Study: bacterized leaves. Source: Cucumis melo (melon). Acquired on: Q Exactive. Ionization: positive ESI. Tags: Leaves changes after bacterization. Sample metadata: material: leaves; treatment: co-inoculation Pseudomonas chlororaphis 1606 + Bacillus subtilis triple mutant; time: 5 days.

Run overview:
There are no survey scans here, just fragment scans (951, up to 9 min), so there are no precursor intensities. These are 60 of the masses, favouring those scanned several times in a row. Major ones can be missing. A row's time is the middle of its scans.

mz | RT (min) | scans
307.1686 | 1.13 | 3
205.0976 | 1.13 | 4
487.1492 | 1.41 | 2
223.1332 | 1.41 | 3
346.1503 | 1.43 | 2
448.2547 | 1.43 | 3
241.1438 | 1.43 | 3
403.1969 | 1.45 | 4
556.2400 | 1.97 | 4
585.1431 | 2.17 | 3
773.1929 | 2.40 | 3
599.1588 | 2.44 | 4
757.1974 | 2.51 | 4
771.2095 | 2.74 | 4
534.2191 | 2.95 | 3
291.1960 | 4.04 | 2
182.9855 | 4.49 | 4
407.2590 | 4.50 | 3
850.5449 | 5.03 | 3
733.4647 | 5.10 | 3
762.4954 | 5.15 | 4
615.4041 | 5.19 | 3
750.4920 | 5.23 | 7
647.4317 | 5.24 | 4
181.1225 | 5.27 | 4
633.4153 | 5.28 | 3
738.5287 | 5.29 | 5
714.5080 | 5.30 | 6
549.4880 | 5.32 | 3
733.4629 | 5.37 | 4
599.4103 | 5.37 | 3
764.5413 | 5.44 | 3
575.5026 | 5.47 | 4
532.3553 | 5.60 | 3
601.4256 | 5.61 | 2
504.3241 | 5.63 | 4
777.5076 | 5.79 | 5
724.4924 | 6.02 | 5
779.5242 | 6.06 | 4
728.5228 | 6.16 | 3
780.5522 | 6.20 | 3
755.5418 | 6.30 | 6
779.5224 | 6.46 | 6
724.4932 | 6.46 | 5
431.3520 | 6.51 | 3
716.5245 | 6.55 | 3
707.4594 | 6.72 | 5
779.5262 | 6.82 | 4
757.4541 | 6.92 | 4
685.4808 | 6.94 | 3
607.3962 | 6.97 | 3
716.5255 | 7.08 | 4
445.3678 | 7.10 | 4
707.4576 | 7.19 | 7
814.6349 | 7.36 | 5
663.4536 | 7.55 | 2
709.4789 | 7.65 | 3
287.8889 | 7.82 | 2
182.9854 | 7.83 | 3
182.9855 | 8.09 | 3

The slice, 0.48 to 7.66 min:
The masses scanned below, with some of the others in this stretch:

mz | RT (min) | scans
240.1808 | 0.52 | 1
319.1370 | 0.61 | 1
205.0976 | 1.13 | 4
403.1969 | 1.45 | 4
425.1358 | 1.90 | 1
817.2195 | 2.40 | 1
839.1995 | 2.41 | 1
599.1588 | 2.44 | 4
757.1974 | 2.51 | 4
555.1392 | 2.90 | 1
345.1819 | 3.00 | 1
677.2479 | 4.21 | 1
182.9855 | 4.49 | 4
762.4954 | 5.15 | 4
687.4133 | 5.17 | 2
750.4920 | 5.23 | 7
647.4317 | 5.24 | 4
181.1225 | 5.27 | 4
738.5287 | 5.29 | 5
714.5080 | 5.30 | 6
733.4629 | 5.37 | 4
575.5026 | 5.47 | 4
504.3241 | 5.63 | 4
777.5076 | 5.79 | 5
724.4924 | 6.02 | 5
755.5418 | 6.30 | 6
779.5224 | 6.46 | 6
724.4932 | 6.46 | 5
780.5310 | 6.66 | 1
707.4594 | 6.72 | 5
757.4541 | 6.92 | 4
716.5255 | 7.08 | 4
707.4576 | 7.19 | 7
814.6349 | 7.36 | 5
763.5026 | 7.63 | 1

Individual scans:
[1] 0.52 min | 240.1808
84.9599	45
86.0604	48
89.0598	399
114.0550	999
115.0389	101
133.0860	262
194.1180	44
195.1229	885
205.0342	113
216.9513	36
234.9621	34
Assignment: Best ion formula, uncertain: C10H26NO5+. This spectrum alone may not be enough to confirm it.
Peak formulas, by exact mass:
  195.1229 C8H19O5+
  115.0389 C5H7O3+
  89.0598 C4H9O2+

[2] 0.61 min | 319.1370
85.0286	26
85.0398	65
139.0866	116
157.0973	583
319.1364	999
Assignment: Small ions: 157.0973 C7H13N2O2+, 139.0866 C7H11N2O+, 85.0398 C3H5N2O+.

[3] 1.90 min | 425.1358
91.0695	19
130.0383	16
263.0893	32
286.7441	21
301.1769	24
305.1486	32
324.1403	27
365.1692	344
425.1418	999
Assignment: Tentative formulas, best first: C17H26N2NaO7S+, score 0.16.

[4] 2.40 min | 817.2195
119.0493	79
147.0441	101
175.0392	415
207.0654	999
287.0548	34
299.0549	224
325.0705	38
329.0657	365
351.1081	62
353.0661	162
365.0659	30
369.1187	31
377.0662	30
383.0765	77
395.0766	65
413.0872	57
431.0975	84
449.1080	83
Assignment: [M+H]+ of C38H40O20; a weak lead is 7-O-(6-sinapoylglucosyl)isoorientin, COc1cc(C=CC(=O)OCC2OC(Oc3cc4oc(-c5ccc(O)c(O)c5)cc(=O)c4c(O)c3C3OC(CO)C(O)C(O)C3O)C(O)C(O)C2O)cc(OC)c1O or something close to it. Likely class: Flavonoids.
Chance of each structure for C38H40O20 [M+H]+:
  7-O-(6-sinapoylglucosyl)isoorientin, COc1cc(C=CC(=O)OCC2OC(Oc3cc4oc(-c5ccc(O)c(O)c5)cc(=O)c4c(O)c3C3OC(CO)C(O)C(O)C3O)C(O)C(O)C2O)cc(OC)c1O (0.27)
  none of these (0.73)
Peak formulas, by exact mass:
  449.1080 C21H21O11+
  431.0975 C21H19O10+
  413.0872 C21H17O9+
  395.0766 C21H15O8+
  383.0765 C20H15O8+
  353.0661 C19H13O7+
  351.1081 C17H19O8+
  329.0657 C17H13O7+
  299.0549 C16H11O6+
  207.0654 C11H11O4+
  175.0392 C10H7O3+
  147.0441 C9H7O2+
  119.0493 C8H7O+

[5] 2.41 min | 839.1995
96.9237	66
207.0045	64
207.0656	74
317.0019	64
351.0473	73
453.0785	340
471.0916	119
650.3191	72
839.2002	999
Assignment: Comes out with scan 4, and together they fit one molecule, C38H40O20, as [M+H]+ there and [M+Na]+ here. So this ion is probably C38H40NaO20+.
Chance of each structure for C38H40O20 [M+Na]+:
  COc1cc(C=CC(=O)OCC2OC(Oc3c(-c4ccc(O)cc4)oc4cc(OC5OC(CO)C(O)C(O)C5O)cc(O)c4c3=O)C(O)C(O)C2O)cc(OC)c1O (0.16)
  7-O-(6-sinapoylglucosyl)isoorientin, COc1cc(C=CC(=O)OCC2OC(Oc3cc4oc(-c5ccc(O)c(O)c5)cc(=O)c4c(O)c3C3OC(CO)C(O)C(O)C3O)C(O)C(O)C2O)cc(OC)c1O (0.07)
  COc1cc(C=CC(=O)OCC2OC(Oc3cc(O)c4c(=O)c(OC5OC(CO)C(O)C(O)C5O)c(-c5ccc(O)cc5)oc4c3)C(O)C(O)C2O)cc(OC)c1O (0.05)
  none of these (0.72)
Peak formulas, by exact mass:
  839.2002 C38H40NaO20+ (precursor)
  453.0785 C21H18NaO10+
  351.0473 C17H12NaO7+
  207.0656 C11H11O4+

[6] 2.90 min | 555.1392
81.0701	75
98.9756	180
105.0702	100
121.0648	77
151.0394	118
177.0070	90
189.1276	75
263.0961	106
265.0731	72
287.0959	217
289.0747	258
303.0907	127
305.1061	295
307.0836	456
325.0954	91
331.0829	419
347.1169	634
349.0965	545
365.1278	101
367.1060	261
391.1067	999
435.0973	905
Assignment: Small ions: 121.0648 C8H9O+, 105.0702 C8H9+, 81.0701 C6H9+. Tentative formulas, best first: C22H27N4O11S+, score 0.12.

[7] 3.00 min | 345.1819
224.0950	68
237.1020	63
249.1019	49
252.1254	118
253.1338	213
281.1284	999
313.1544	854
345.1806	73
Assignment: C19H25N2O4+; most likely C19H24N2O4 as [M+H]+. No structure assigned.
Peak formulas, by exact mass:
  345.1806 C19H25N2O4+ (precursor)
  313.1544 C18H21N2O3+
  281.1284 C17H17N2O2+
  253.1338 C16H17N2O+
  252.1254 C16H16N2O+•
  249.1019 C16H13N2O+

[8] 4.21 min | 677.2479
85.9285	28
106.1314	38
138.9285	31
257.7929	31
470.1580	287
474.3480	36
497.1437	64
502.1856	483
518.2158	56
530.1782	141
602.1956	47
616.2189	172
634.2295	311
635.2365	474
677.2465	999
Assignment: Losses from the precursor: C2H2O to 635.2365. Tentative formulas, best first: C37H38N2NaO9+, score 0.24.

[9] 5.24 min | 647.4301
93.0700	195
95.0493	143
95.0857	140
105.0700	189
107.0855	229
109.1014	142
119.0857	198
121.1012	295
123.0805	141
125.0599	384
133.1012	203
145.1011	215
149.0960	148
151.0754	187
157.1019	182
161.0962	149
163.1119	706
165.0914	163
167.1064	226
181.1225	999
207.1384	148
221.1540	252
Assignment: Small ions: 163.1119 C11H15O+, 157.1019 C12H13+, 145.1011 C11H13+, 133.1012 C10H13+, 125.0599 C7H9O2+, 123.0805 C8H11O+, 121.1012 C9H13+, 119.0857 C9H11+, 109.1014 C8H13+, 107.0855 C8H11+, 105.0700 C8H9+, 95.0857 C7H11+, 95.0493 C6H7O+, 93.0700 C7H9+. Tentative formulas, best first: C41H59O6+, score 0.37.

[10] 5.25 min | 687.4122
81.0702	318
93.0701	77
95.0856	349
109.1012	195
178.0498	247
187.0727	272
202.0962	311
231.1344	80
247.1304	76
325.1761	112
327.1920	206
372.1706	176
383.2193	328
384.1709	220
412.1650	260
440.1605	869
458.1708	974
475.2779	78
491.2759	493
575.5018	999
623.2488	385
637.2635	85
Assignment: Small ions: 109.1012 C8H13+, 95.0856 C7H11+, 93.0701 C7H9+, 81.0702 C6H9+.

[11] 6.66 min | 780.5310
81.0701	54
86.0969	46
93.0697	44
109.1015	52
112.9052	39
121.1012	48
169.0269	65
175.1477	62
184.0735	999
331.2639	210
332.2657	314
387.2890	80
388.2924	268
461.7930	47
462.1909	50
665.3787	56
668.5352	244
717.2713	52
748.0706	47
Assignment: Small ions: 109.1015 C8H13+, 81.0701 C6H9+.

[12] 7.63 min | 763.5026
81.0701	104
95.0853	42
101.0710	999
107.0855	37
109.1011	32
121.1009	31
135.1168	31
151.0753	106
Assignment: Small ions: 101.0710 C4H9N2O+, 81.0701 C6H9+.

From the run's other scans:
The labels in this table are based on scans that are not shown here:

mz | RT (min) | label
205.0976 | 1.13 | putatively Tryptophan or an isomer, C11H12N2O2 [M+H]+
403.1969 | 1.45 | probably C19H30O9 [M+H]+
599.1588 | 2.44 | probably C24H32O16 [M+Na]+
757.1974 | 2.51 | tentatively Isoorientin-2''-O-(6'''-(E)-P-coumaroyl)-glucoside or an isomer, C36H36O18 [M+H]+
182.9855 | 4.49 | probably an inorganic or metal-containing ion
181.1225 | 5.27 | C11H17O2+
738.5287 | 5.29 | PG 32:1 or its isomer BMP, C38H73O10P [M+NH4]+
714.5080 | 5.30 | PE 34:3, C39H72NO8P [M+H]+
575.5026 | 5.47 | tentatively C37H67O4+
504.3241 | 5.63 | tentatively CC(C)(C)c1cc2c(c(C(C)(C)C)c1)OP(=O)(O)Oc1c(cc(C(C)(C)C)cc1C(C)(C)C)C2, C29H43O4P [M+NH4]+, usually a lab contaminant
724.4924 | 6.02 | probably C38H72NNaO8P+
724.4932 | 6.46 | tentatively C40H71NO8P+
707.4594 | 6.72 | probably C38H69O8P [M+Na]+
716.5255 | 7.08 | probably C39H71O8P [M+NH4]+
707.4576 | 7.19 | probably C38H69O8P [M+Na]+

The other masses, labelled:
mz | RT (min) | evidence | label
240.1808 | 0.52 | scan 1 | tentatively C10H26NO5+
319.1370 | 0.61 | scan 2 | unlabelled
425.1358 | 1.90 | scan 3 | unlabelled
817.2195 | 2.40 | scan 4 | tentatively 7-O-(6-sinapoylglucosyl)isoorientin or an isomer, C38H40O20 [M+H]+
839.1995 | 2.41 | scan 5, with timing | probably [M+Na]+ of the molecule that gives 817.2195 (tentatively 7-O-(6-sinapoylglucosyl)isoorientin or an isomer)
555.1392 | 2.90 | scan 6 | unlabelled
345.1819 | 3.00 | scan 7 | probably C19H24N2O4 [M+H]+
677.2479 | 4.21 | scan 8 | unlabelled
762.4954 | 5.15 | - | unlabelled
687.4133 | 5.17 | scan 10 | unlabelled
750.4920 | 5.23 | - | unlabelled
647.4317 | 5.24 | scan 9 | unlabelled
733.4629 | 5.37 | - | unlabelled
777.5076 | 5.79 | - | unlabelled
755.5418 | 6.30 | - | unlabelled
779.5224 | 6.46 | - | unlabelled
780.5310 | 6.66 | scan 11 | unlabelled
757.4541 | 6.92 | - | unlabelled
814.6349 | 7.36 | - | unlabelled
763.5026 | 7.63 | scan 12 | unlabelled

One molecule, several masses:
- At 2.40 min, 2 masses probably come from one molecule, tentatively 7-O-(6-sinapoylglucosyl)isoorientin or an isomer (C38H40O20): 817.2195 [M+H]+ and 839.1995 [M+Na]+.